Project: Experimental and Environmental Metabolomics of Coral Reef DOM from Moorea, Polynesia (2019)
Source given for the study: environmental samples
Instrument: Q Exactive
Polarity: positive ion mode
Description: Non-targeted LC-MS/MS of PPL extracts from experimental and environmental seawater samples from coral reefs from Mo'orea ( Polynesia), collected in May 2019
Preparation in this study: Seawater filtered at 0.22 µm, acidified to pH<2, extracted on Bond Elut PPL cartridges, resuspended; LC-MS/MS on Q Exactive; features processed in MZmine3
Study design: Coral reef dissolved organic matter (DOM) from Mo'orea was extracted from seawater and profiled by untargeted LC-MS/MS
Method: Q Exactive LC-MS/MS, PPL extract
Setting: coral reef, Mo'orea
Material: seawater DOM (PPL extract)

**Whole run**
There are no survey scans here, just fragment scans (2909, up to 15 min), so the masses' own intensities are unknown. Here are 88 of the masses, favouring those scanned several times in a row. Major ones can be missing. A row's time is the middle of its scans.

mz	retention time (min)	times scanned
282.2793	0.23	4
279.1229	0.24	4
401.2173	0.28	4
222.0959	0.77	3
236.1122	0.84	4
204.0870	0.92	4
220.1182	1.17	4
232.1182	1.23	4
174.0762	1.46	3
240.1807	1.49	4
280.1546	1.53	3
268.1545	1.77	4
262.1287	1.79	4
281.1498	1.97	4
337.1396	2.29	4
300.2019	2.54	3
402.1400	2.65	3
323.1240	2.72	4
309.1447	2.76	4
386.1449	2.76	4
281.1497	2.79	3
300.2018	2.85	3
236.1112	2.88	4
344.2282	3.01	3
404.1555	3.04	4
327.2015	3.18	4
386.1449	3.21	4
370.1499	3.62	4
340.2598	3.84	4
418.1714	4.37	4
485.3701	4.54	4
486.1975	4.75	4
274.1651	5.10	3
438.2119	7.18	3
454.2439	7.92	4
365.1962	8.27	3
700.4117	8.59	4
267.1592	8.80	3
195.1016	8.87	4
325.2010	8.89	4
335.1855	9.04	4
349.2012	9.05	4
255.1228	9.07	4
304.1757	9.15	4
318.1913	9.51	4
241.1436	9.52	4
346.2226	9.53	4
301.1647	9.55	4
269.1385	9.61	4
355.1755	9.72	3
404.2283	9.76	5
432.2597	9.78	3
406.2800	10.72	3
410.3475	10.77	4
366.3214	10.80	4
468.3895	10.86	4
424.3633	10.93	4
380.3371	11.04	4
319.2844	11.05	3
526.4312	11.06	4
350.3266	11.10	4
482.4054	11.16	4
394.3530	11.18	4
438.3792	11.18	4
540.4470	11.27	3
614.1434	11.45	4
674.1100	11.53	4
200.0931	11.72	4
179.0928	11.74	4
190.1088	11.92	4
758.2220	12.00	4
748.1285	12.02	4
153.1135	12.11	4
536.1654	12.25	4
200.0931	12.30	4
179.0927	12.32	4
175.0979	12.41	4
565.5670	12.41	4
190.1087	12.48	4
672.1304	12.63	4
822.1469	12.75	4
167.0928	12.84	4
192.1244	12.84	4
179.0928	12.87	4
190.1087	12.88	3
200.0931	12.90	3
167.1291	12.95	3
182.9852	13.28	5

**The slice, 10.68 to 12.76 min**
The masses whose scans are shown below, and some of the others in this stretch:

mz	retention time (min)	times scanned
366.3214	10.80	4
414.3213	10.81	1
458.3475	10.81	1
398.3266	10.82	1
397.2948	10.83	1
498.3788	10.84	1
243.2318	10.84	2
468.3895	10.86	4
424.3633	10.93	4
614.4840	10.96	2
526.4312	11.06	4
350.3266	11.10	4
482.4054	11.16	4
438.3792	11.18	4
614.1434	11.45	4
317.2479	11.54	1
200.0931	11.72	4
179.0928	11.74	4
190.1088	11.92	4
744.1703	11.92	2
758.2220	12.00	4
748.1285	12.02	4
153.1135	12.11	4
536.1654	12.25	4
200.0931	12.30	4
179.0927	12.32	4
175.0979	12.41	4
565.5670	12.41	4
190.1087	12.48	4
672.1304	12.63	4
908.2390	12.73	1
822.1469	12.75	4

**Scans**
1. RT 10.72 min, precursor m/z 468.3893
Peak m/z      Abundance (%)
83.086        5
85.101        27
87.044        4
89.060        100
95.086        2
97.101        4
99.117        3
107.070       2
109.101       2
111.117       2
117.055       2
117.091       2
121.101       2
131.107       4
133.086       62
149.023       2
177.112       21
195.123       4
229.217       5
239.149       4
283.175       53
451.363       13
C24H54NO7+; most likely C24H50O7 as [M+NH4]+. No structure assigned. Estimated probability 0.82. Likely class: Organooxygen compounds.
Peak formulas, by exact mass:
- 83.086: C6H11+
- 85.101: C6H13+
- 195.123: C8H19O5+
- 229.217: C14H29O2+
- 239.149: C10H23O6+
- 283.175: C12H27O7+
- 451.363: C24H51O7+ (NH3 lost)
Chance of each structure for C24H50O7 [M+NH4]+:
- Hexaethylene glycol monododecyl ether, CCCCCCCCCCCCOCCOCCOCCOCCOCCOCCO (38%)
- CCCCCCCCCCC(C)OCCOCCOCCOCCOCCOCCO (in silico) (5%)
- not listed (57%)

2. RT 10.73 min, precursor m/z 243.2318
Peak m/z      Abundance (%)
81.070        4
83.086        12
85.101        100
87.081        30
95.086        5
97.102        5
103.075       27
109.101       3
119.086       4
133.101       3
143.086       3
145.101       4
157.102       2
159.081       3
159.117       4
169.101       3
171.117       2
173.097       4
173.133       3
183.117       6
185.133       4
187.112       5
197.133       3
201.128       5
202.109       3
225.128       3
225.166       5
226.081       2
C15H31O2+; most likely C15H30O2 as [M+H]+. No structure assigned. Estimated probability 0.73.
Peak formulas, by exact mass:
- 83.086: C6H11+
- 85.101: C6H13+
- 87.081: C5H11O+
- 95.086: C7H11+
- 97.102: C7H13+
- 103.075: C5H11O2+

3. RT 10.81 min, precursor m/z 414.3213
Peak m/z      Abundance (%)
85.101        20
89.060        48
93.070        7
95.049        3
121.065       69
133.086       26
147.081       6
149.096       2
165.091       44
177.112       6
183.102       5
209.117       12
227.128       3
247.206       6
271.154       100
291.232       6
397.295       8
C23H44NO5+; most likely C23H40O5 as [M+NH4]+. No structure assigned. Estimated probability 1.00.
Peak formulas, by exact mass:
- 85.101: C6H13+
- 93.070: C7H9+
- 121.065: C8H9O+
- 147.081: C10H11O+
- 165.091: C10H13O2+
- 183.102: C10H15O3+
- 209.117: C12H17O3+
- 271.154: C14H23O5+
- 397.295: C23H41O5+ (NH3 lost)

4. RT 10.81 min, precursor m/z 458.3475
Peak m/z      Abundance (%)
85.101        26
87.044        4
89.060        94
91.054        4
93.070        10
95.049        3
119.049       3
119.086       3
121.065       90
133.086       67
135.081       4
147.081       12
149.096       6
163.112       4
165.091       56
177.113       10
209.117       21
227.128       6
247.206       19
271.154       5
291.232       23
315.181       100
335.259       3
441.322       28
C25H48NO6+; most likely C25H44O6 as [M+NH4]+. No structure assigned. Estimated probability 1.00. Likely class: Benzene and substituted derivatives.
Peak formulas, by exact mass:
- 85.101: C6H13+
- 87.044: C4H7O2+
- 91.054: C7H7+
- 93.070: C7H9+
- 121.065: C8H9O+
- 135.081: C9H11O+
- 147.081: C10H11O+
- 149.096: C10H13O+
- 163.112: C11H15O+
- 165.091: C10H13O2+
- 209.117: C12H17O3+
- 227.128: C12H19O4+
- 247.206: C17H27O+
- 271.154: C14H23O5+
- 315.181: C16H27O6+
- 441.322: C25H45O6+ (NH3 lost)
Chance of each structure for C25H44O6 [M+NH4]+:
- CCCCCCC(C)(C)c1ccc(OCCOCCOCCOCCOCCO)cc1 (28%)
- CCCCCCCCCc1ccc(OCCOCCOCCOCCOCCO)cc1 (14%)
- not listed (58%)

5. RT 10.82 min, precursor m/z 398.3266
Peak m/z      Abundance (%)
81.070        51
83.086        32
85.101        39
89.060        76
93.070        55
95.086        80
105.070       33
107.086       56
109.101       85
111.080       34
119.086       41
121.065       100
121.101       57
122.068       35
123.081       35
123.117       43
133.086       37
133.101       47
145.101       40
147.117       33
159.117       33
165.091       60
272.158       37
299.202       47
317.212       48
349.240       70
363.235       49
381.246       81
C23H44NO4+; most likely C23H40O4 as [M+NH4]+. No structure assigned. Estimated probability 0.84.
Peak formulas, by exact mass:
- 81.070: C6H9+
- 83.086: C6H11+
- 85.101: C6H13+
- 93.070: C7H9+
- 95.086: C7H11+
- 105.070: C8H9+
- 107.086: C8H11+
- 109.101: C8H13+
- 111.080: C7H11O+
- 119.086: C9H11+
- 121.065: C8H9O+
- 121.101: C9H13+
- 123.081: C8H11O+
- 123.117: C9H15+
- 133.101: C10H13+
- 145.101: C11H13+
- 147.117: C11H15+
- 159.117: C12H15+
- 165.091: C10H13O2+

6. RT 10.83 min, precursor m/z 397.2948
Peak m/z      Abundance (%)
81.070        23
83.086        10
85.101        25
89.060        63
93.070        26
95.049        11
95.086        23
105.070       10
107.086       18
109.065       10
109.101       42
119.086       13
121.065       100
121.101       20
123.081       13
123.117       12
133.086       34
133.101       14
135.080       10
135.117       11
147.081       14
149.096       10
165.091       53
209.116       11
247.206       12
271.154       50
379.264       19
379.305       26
Comes out with scan 3, and the two masses fit one molecule, C23H40O5, as [M+NH4]+ there and [M+H]+ here. Tentatively nonoxynol 4, CCCCCCCCCc1ccc(OCCOCCOCCOCCO)cc1 or a related isomer (C23H40O5, [M+H]+). Estimated probability 0.51. Likely class: Phenol ethers.
Peak formulas, by exact mass:
- 81.070: C6H9+
- 83.086: C6H11+
- 85.101: C6H13+
- 93.070: C7H9+
- 95.049: C6H7O+
- 95.086: C7H11+
- 105.070: C8H9+
- 107.086: C8H11+
- 109.065: C7H9O+
- 109.101: C8H13+
- 119.086: C9H11+
- 121.065: C8H9O+
- 121.101: C9H13+
- 123.081: C8H11O+
- 123.117: C9H15+
- 133.101: C10H13+
- 135.080: C9H11O+
- 135.117: C10H15+
- 147.081: C10H11O+
- 149.096: C10H13O+
- 165.091: C10H13O2+
- 247.206: C17H27O+
- 271.154: C14H23O5+
Chance of each structure for C23H40O5 [M+H]+:
- nonoxynol 4, CCCCCCCCCc1ccc(OCCOCCOCCOCCO)cc1 (34%)
- CCCCCCC(C)(C)c1ccc(OCCOCCOCCOCCO)cc1 (10%)
- not listed (56%)

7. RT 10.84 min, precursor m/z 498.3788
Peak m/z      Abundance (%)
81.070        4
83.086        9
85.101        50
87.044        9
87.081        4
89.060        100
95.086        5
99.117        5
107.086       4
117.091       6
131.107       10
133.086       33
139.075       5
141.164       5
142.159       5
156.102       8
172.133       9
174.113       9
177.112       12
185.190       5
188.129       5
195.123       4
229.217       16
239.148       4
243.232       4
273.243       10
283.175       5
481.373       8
The ion is C28H52NO6+. Estimated probability 0.96.
Peak formulas, by exact mass:
- 83.086: C6H11+
- 85.101: C6H13+
- 87.044: C4H7O2+
- 87.081: C5H11O+
- 95.086: C7H11+
- 99.117: C7H15+
- 117.091: C6H13O2+
- 131.107: C7H15O2+
- 139.075: C8H11O2+
- 141.164: C10H21+
- 142.159: C9H20N+
- 156.102: C8H14NO2+
- 172.133: C9H18NO2+
- 174.113: C8H16NO3+
- 185.190: C12H25O+
- 188.129: C9H18NO3+
- 195.123: C8H19O5+
- 229.217: C14H29O2+
- 243.232: C15H31O2+
- 273.243: C16H33O3+

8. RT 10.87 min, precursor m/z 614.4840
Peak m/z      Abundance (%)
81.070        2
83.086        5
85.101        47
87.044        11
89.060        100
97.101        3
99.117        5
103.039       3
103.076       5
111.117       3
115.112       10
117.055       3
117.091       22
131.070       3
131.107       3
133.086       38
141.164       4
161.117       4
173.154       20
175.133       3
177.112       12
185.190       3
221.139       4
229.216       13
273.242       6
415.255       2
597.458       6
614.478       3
C31H68NO10+; most likely C31H64O10 as [M+NH4]+. No structure assigned. Estimated probability 0.98. Likely class: Organooxygen compounds.
Peak formulas, by exact mass:
- 83.086: C6H11+
- 85.101: C6H13+
- 87.044: C4H7O2+
- 89.060: C4H9O2+
- 99.117: C7H15+
- 103.076: C5H11O2+
- 115.112: C7H15O+
- 117.091: C6H13O2+
- 133.086: C6H13O3+
- 141.164: C10H21+
- 173.154: C10H21O2+
- 177.112: C8H17O4+
- 221.139: C10H21O5+
- 229.216: C14H29O2+
- 273.242: C16H33O3+
- 597.458: C31H65O10+ (NH3 lost)
- 614.478: precursor
Chance of each structure for C31H64O10 [M+NH4]+:
- CCCCCCCCCCOCCOCCOCCOCCOCCOCCOCCOCCOCCOC(C)C (18%)
- not listed (82%)

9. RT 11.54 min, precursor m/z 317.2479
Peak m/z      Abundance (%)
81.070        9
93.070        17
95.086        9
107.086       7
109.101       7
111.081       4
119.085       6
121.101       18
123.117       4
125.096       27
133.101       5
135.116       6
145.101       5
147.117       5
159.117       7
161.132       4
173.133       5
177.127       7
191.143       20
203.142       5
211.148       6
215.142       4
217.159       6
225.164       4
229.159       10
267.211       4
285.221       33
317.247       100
The ion is C21H33O2+. Estimated probability 1.00.
Peak formulas, by exact mass:
- 81.070: C6H9+
- 93.070: C7H9+
- 95.086: C7H11+
- 107.086: C8H11+
- 109.101: C8H13+
- 111.081: C7H11O+
- 119.085: C9H11+
- 121.101: C9H13+
- 123.117: C9H15+
- 125.096: C8H13O+
- 133.101: C10H13+
- 135.116: C10H15+
- 145.101: C11H13+
- 147.117: C11H15+
- 159.117: C12H15+
- 161.132: C12H17+
- 173.133: C13H17+
- 177.127: C12H17O+
- 191.143: C13H19O+
- 217.159: C15H21O+
- 229.159: C16H21O+ (C5H12O lost)
- 267.211: C20H27+
- 285.221: C20H29O+ (CH4O lost)
- 317.247: precursor

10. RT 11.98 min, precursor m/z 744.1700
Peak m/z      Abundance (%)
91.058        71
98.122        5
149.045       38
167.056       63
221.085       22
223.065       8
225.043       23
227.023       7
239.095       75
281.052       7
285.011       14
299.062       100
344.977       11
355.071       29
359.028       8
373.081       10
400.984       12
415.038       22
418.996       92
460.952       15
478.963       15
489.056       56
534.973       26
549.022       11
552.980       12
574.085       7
Reads as siloxane background ion. Estimated probability 0.95.

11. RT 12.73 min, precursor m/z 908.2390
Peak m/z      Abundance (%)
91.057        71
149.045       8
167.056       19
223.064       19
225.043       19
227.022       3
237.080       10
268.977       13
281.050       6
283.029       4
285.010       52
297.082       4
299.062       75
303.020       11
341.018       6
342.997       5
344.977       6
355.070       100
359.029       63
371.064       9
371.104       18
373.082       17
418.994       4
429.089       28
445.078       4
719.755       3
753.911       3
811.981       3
Reads as siloxane background ion. Estimated probability 0.95.

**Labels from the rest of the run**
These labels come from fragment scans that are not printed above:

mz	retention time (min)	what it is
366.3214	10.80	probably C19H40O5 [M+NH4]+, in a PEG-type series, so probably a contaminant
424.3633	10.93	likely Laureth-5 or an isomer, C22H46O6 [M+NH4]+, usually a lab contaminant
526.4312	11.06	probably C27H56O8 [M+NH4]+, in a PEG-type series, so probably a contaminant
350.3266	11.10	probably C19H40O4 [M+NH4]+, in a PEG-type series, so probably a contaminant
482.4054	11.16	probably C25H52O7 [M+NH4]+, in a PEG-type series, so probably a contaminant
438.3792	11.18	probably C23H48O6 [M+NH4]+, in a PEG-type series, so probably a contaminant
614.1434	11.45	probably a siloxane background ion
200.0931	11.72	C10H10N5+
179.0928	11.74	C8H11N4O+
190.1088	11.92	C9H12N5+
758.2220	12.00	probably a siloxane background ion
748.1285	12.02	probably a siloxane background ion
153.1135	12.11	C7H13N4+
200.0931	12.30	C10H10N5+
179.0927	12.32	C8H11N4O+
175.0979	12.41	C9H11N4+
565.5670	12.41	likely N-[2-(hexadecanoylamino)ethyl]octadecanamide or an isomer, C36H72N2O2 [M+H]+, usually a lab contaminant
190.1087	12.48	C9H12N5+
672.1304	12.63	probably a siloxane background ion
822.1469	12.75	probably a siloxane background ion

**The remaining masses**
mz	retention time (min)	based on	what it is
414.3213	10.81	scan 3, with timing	probably [M+NH4]+ of the molecule that gives 397.2948 (tentatively nonoxynol 4 or an isomer), usually a lab contaminant
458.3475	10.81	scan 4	probably C25H44O6 [M+NH4]+, in a PEG-type series, so probably a contaminant
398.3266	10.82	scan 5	probably C23H40O4 [M+NH4]+
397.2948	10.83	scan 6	tentatively nonoxynol 4 or an isomer, C23H40O5 [M+H]+, usually a lab contaminant
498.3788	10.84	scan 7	C28H52NO6+
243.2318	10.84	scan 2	probably C15H30O2 [M+H]+
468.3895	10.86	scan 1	probably C24H50O7 [M+NH4]+, in a PEG-type series, so probably a contaminant
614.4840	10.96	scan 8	probably C31H64O10 [M+NH4]+
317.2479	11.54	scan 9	C21H33O2+
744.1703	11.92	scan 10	probably a siloxane background ion
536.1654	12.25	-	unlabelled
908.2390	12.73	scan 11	probably a siloxane background ion

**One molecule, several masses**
- At 10.83 min, 2 masses probably come from one molecule, tentatively nonoxynol 4 or an isomer (C23H40O5), usually a lab contaminant: 397.2948 [M+H]+ and 414.3213 [M+NH4]+.